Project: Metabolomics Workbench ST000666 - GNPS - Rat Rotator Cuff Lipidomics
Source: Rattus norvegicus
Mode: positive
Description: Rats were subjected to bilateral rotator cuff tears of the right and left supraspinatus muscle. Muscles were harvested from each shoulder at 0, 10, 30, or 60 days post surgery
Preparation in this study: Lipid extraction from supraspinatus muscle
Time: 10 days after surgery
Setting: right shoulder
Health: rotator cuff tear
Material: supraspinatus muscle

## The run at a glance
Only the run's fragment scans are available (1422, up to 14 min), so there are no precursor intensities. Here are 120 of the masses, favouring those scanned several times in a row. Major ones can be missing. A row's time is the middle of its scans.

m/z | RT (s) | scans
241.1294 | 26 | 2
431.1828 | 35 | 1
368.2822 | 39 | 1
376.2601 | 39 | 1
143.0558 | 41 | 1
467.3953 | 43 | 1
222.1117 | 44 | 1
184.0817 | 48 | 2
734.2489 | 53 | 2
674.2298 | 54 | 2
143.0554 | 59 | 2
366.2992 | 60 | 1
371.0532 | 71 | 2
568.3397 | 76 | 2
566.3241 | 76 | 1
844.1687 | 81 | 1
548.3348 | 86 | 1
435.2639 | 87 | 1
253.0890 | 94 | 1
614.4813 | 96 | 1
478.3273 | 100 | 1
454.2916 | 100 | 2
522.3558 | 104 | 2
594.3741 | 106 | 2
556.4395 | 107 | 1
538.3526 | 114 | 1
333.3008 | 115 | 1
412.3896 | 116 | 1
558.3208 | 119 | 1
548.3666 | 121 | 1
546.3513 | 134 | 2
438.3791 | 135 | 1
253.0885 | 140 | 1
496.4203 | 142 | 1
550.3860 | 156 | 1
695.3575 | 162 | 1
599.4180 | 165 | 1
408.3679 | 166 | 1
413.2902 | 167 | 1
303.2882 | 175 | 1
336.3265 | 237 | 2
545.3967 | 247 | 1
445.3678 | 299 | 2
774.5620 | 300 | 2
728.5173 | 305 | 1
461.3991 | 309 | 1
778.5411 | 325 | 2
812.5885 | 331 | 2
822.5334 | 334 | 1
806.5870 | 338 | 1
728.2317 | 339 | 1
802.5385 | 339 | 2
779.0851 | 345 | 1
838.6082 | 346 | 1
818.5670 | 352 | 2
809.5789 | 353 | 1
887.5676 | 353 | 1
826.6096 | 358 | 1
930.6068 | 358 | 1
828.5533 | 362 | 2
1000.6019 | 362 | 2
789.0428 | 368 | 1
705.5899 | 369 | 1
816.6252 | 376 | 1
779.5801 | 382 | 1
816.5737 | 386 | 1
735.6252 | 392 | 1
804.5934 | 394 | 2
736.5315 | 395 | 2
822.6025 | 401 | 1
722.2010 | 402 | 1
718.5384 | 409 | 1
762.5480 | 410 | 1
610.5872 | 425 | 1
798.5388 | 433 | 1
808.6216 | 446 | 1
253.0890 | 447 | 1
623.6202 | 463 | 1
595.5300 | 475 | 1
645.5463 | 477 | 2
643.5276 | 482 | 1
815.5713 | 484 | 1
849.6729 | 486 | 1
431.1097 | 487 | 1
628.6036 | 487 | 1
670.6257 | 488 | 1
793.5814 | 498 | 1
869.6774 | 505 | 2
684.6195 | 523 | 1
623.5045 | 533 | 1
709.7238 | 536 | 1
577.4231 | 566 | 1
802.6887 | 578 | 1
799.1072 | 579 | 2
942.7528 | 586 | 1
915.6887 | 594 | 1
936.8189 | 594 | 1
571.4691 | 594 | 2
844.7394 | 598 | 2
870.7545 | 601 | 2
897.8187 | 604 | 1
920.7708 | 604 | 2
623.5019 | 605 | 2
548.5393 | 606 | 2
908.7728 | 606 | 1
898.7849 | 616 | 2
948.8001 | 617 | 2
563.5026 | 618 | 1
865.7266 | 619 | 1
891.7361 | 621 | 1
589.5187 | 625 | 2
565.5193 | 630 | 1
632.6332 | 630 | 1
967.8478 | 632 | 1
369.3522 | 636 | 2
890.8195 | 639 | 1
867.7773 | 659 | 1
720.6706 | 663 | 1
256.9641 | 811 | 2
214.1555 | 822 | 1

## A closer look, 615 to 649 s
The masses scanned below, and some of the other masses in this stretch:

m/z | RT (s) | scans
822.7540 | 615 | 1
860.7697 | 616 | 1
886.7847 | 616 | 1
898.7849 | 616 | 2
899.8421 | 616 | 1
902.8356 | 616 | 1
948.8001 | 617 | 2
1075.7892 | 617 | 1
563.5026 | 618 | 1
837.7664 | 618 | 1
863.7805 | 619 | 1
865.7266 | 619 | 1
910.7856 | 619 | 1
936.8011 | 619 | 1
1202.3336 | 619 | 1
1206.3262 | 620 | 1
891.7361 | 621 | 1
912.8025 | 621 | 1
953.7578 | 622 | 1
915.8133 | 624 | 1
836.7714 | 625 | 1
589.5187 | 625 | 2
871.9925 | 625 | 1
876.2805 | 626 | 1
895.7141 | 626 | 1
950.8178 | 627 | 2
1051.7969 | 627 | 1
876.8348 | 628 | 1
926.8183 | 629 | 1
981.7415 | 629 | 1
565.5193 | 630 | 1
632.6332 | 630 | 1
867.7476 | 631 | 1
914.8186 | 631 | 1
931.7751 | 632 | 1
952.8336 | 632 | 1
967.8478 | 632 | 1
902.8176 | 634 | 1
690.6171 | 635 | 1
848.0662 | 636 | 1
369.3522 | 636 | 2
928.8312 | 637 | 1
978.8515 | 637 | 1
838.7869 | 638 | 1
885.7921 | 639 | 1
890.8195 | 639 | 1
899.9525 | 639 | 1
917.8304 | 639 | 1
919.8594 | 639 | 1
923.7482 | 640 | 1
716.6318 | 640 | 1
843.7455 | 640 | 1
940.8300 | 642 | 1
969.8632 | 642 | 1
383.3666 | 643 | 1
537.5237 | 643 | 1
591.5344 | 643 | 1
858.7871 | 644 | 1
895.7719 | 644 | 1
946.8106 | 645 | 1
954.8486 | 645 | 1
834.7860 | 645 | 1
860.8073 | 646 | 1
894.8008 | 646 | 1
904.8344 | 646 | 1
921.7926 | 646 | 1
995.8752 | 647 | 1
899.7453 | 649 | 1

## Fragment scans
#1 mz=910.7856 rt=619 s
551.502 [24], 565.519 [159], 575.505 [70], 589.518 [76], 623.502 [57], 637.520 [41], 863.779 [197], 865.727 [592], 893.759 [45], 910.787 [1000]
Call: Ion formula C58H104NO6+; adduct and structure open. Likely class: Glycerolipids.
Fragment ions:
910.787 = C58H104NO6+ (precursor)
893.759 = C58H101O6+ (loss of NH3)
865.727 = C56H97O6+ (loss of C2H7N)
863.779 = C57H101NO4+•
637.520 = C42H69O4+
623.502 = C41H67O4+
589.518 = C38H69O4+
575.505 = C37H67O4+
565.519 = C36H69O4+
551.502 = C35H67O4+

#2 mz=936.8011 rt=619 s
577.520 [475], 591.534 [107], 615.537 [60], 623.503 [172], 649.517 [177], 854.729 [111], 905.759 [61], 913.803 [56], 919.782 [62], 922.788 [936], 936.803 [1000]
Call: Ion formula C60H106NO6+; adduct and structure open. Likely class: Glycerolipids.
Fragment ions:
936.803 = C60H106NO6+ (precursor)
922.788 = C59H104NO6+ (loss of CH2)
905.759 = C59H101O6+ (loss of CH5N)
854.729 = C54H96NO6+ (loss of C6H10)
649.517 = C43H69O4+
623.503 = C41H67O4+
615.537 = C40H71O4+
591.534 = C38H71O4+
577.520 = C37H69O4+

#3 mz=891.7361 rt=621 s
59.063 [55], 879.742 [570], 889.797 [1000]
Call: Tentative composition C56H100NaO6+. This ion alone may not settle the call.

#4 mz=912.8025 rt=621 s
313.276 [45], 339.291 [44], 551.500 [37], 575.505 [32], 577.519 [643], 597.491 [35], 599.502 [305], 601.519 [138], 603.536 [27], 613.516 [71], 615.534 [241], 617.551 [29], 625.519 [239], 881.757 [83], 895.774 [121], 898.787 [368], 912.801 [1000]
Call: Ion formula C58H106NO6+; adduct and structure open. Likely class: Glycerolipids.
Fragment ions:
912.801 = C58H106NO6+ (precursor)
898.787 = C57H104NO6+ (loss of CH2)
895.774 = C58H103O6+ (loss of NH3)
881.757 = C57H101O6+ (loss of CH5N)
625.519 = C41H69O4+
617.551 = C40H73O4+
615.534 = C40H71O4+
613.516 = C40H69O4+
603.536 = C39H71O4+
601.519 = C39H69O4+
599.502 = C39H67O4+
597.491 = C39H65O4+
577.519 = C37H69O4+
575.505 = C37H67O4+
339.291 = C21H39O3+

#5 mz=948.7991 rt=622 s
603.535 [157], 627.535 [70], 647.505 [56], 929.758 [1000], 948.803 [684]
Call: Ion formula C61H106NO6+; adduct and structure open. Some main peaks are unassigned, so the spectrum may be mixed.

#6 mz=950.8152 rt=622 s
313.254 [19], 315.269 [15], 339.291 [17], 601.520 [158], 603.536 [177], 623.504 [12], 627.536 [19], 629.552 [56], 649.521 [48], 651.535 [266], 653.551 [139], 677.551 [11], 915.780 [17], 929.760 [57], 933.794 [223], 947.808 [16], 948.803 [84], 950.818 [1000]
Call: Ion formula C61H108NO6+; adduct and structure open. Likely class: Glycerolipids.
Fragment ions:
950.818 = C61H108NO6+ (precursor)
933.794 = C61H105O6+ (loss of NH3)
915.780 = C61H103O5+ (loss of H2O + NH3)
677.551 = C45H73O4+
653.551 = C43H73O4+
651.535 = C43H71O4+
649.521 = C43H69O4+
629.552 = C41H73O4+
627.536 = C41H71O4+
623.504 = C41H67O4+
603.536 = C39H71O4+
601.520 = C39H69O4+
339.291 = C21H39O3+
315.269 = C22H35O+
313.254 = C22H33O+

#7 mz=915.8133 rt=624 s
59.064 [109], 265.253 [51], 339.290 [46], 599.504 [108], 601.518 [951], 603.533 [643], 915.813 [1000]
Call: Ion formula C57H107N2O6+; adduct and structure open. This ion alone may not settle the call.
Fragment ions:
915.813 = C57H107N2O6+ (precursor)
339.290 = C21H39O3+
265.253 = C18H33O+

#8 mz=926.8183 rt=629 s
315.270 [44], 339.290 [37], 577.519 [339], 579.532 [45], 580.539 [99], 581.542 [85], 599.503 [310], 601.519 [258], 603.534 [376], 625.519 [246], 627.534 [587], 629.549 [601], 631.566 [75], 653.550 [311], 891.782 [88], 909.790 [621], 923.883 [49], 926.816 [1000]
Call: Level 3: TG 56:5 | C59H104O6 | [M+NH4]+.
Fragment ions:
926.816 = C59H108NO6+ (precursor)
909.790 = C59H105O6+ (loss of NH3)
891.782 = C59H103O5+ (loss of H2O + NH3)
653.550 = C43H73O4+
631.566 = C41H75O4+
629.549 = C41H73O4+
627.534 = C41H71O4+
625.519 = C41H69O4+
603.534 = C39H71O4+
601.519 = C39H69O4+
599.503 = C39H67O4+
579.532 = C37H71O4+
577.519 = C37H69O4+
339.290 = C21H39O3+
315.270 = C22H35O+

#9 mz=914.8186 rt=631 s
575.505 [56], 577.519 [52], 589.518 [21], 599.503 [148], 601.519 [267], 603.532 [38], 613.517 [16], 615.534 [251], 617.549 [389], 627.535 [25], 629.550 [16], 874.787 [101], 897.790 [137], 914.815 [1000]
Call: Ion formula C58H108NO6+; adduct and structure open. Likely class: Glycerolipids.
Fragment ions:
914.815 = C58H108NO6+ (precursor)
897.790 = C58H105O6+ (loss of NH3)
874.787 = C55H104NO6+ (loss of C3H4)
629.550 = C41H73O4+
627.535 = C41H71O4+
617.549 = C40H73O4+
615.534 = C40H71O4+
613.517 = C40H69O4+
603.532 = C39H71O4+
601.519 = C39H69O4+
599.503 = C39H67O4+
589.518 = C38H69O4+
577.519 = C37H69O4+
575.505 = C37H67O4+

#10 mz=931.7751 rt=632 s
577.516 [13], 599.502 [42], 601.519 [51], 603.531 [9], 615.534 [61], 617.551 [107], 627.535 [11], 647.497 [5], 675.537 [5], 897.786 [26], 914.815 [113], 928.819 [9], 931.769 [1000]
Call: Comes out with scan 8, and together they fit one molecule, C59H104O6, as [M+NH4]+ there and [M+Na]+ here. So this ion is probably C59H104NaO6+.
Fragment ions:
931.769 = C59H104NaO6+ (precursor)
675.537 = C43H72NaO4+
647.497 = C41H68NaO4+

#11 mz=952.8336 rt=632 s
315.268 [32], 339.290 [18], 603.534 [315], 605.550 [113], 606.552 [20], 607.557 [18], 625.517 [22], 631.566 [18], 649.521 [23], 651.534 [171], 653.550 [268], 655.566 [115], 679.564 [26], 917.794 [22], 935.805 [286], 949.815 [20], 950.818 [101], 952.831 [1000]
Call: Ion formula C61H110NO6+; adduct and structure open. Likely class: Glycerolipids.
Fragment ions:
952.831 = C61H110NO6+ (precursor)
935.805 = C61H107O6+ (loss of NH3)
917.794 = C61H105O5+ (loss of H2O + NH3)
679.564 = C45H75O4+
655.566 = C43H75O4+
653.550 = C43H73O4+
651.534 = C43H71O4+
631.566 = C41H75O4+
625.517 = C41H69O4+
605.550 = C39H73O4+
603.534 = C39H71O4+
339.290 = C21H39O3+
315.268 = C22H35O+

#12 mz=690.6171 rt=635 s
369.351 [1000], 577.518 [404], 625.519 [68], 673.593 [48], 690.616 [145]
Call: Ion formula C47H80NO2+; adduct and structure open. Likely class: Steroids and steroid derivatives.
Fragment ions:
690.616 = C47H80NO2+ (precursor)
673.593 = C47H77O2+ (loss of NH3)
577.518 = C40H67NO+•
369.351 = C27H45+

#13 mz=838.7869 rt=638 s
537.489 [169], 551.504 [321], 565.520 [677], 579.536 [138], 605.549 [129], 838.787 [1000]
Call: [M+NH4]+ of TG 49:0, C52H100O6 (rule-based lipid annotation). Only the total of carbons and double bonds is known.
Fragment ions:
838.787 = C52H104NO6+ (precursor)
579.536 = C37H71O4+
565.520 = C36H69O4+
551.504 = C35H67O4+
537.489 = C34H65O4+

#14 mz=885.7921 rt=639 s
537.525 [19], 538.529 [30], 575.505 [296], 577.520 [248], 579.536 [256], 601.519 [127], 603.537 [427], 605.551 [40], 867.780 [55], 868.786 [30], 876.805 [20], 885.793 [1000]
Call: Tentative composition C57H105O6+.
Fragment ions:
885.793 = C57H105O6+ (precursor)
867.780 = C57H103O5+ (loss of H2O)
605.551 = C39H73O4+
603.537 = C39H71O4+
601.519 = C39H69O4+
579.536 = C37H71O4+
577.520 = C37H69O4+
575.505 = C37H67O4+
537.525 = C35H69O3+

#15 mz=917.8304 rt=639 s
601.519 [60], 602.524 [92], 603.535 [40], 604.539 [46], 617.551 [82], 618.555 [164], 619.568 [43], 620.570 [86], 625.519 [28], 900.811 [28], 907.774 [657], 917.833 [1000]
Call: Tentative composition C58H110NO6+. The selected precursor is its M+1 isotope peak.

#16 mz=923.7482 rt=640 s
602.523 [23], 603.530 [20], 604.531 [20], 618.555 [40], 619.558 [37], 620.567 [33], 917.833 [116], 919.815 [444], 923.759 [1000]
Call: Tentative composition C57H104KO6+.

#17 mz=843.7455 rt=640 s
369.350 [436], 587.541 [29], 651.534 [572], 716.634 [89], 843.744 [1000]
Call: Comes out with scan 13, and together they fit one molecule, C52H100O6, as [M+NH4]+ there and [M+Na]+ here. The ion is then C52H100NaO6+.

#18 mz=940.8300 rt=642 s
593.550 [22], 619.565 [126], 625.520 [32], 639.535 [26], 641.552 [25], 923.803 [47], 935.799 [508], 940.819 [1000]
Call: Lipid: TG 57:5 (C60H106O6, [M+NH4]+). Only the total of carbons and double bonds is known.
Fragment ions:
923.803 = C60H107O6+ (loss of NH3)
641.552 = C42H73O4+
639.535 = C42H71O4+
625.520 = C41H69O4+
619.565 = C40H75O4+
593.550 = C38H73O4+

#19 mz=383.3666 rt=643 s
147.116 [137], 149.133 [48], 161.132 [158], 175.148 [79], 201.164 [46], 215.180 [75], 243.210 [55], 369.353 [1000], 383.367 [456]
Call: Ion formula C28H47+; adduct and structure open. Likely class: Steroids and steroid derivatives.
Possible structures for C28H48O [M+H-H2O]+ (probability):
0.08 Campesterol, CC(C)C(C)CCC(C)C1CCC2C3CC=C4CC(O)CCC4(C)C3CCC12C
0.04 CCC(C)CCCC(C)C1CCC2C3CC=C4CC(O)CCC4(C)C3CCC12C
0.88 other
Fragment ions:
383.367 = C28H47+ (precursor)
369.353 = C27H45+ (loss of CH2)
243.210 = C18H27+
215.180 = C16H23+
201.164 = C15H21+
175.148 = C13H19+
161.132 = C12H17+
149.133 = C11H17+
147.116 = C11H15+

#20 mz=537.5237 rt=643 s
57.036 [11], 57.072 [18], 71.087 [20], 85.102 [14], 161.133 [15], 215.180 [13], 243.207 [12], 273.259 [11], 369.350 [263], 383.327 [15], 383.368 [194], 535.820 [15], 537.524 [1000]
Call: By mass alone: 161.133 C12H17+, 85.102 C6H13+, 71.087 C5H11+. Formula candidates: C35H69O3+ 0.25.

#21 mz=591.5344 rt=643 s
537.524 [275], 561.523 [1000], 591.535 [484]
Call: Tentative composition C38H71O4+.
Fragment ions:
591.535 = C38H71O4+ (precursor)
561.523 = C37H69O3+ (loss of CH2O)
537.524 = C35H69O3+ (loss of C3H2O)

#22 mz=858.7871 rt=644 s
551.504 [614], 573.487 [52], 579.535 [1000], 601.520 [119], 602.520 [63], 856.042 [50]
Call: Tentative composition C53H105NNaO5+. This ion alone may not settle the call.
Fragment ions:
601.520 = C37H70NaO4+
573.487 = C35H66NaO4+

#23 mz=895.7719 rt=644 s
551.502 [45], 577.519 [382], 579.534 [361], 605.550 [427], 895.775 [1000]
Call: Ion C56H104NaO6+, likely [M+Na]+ of C56H104O6; structure open. Likely class: Glycerolipids.

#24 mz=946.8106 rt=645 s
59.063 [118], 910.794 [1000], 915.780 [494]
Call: Tentative composition C56H109NNaO8+. This ion alone may not settle the call.

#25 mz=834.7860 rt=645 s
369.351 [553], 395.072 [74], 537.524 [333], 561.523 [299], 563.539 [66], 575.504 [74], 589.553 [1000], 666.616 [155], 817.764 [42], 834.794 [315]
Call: Tentative composition C53H104NO5+.
Fragment ions:
834.794 = C53H104NO5+ (precursor)
817.764 = C53H101O5+ (loss of NH3)
589.553 = C39H73O3+
563.539 = C37H71O3+
561.523 = C37H69O3+
537.524 = C35H69O3+
369.351 = C27H45+

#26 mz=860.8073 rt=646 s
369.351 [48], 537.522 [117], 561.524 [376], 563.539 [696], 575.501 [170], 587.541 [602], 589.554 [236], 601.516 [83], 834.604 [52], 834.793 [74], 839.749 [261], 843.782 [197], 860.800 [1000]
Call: Losses from the precursor: NH3 to 843.782. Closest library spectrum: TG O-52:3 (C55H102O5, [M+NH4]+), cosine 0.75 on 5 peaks; too weak to name it.

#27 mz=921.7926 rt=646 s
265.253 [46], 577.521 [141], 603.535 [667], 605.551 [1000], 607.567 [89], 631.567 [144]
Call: Tentative composition C58H106NaO6+.
Fragment ions:
265.253 = C18H33O+

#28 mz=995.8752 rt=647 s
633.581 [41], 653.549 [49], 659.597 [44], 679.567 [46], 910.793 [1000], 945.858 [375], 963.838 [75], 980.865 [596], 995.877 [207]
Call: Tentative composition C63H115N2O6+. This ion alone may not settle the call.

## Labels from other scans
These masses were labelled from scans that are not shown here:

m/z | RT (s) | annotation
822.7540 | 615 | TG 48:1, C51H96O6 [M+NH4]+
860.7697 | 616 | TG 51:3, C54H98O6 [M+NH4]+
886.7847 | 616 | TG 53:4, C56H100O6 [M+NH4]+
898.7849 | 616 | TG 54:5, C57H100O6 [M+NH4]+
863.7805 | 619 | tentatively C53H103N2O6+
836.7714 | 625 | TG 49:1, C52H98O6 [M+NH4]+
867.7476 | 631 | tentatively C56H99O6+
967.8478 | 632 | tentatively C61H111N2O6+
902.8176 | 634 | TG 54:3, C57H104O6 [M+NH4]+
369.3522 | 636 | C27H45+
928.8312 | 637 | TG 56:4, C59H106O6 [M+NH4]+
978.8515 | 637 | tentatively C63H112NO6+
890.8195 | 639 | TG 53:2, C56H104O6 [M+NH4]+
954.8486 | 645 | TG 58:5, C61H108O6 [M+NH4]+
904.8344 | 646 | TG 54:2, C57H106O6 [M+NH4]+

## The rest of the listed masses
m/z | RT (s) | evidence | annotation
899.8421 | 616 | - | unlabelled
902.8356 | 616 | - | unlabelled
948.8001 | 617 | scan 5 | probably C61H106NO6+ (the spectrum may be mixed)
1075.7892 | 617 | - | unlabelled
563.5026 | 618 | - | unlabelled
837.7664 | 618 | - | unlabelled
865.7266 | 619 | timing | probably [M+Na]+ of the molecule that gives 860.7697 (TG 51:3)
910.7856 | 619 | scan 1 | C58H104NO6+
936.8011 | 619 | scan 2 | C60H106NO6+
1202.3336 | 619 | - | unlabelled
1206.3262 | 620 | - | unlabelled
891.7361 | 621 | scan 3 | tentatively C56H100NaO6+
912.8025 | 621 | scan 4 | C58H106NO6+
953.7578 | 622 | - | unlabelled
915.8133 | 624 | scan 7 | probably C57H107N2O6+
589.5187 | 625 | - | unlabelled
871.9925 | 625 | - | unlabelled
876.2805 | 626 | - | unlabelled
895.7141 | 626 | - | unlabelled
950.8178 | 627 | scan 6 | C61H108NO6+
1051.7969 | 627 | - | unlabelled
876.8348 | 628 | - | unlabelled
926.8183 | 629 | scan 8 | TG 56:5, C59H104O6 [M+NH4]+
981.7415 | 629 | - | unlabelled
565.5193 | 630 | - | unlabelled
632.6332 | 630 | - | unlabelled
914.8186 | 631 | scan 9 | C58H108NO6+
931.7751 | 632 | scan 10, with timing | probably [M+Na]+ of the molecule that gives 926.8183 (TG 56:5)
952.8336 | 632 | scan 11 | C61H110NO6+
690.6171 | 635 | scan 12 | C47H80NO2+
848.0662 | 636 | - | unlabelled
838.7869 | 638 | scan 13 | TG 49:0, C52H100O6 [M+NH4]+
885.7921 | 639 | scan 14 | tentatively C57H105O6+
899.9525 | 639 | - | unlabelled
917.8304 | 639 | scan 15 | perhaps an isotope peak of C58H110NO6+
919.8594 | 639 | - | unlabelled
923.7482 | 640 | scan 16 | tentatively C57H104KO6+
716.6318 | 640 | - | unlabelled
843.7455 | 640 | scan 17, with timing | probably [M+Na]+ of the molecule that gives 838.7869 (TG 49:0)
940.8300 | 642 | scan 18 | TG 57:5, C60H106O6 [M+NH4]+
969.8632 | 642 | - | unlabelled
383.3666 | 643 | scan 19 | C28H47+
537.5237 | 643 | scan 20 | unlabelled
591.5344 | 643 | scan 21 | tentatively C38H71O4+
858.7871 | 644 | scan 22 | tentatively C53H105NNaO5+
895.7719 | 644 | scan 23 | probably C56H104O6 [M+Na]+
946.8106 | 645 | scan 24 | tentatively C56H109NNaO8+
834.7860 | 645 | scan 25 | tentatively C53H104NO5+
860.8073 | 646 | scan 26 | unlabelled
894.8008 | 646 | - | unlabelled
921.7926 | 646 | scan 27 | tentatively C58H106NaO6+
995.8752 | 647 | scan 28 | tentatively C63H115N2O6+
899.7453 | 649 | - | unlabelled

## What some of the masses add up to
- At 616 s, 2 masses probably come from one molecule, TG 51:3 (C54H98O6): 860.7697 [M+NH4]+ and 865.7266 [M+Na]+.
- At 629 s, 2 masses probably come from one molecule, TG 56:5 (C59H104O6): 926.8183 [M+NH4]+ and 931.7751 [M+Na]+.
- At 638 s, 2 masses probably come from one molecule, TG 49:0 (C52H100O6): 838.7869 [M+NH4]+ and 843.7455 [M+Na]+.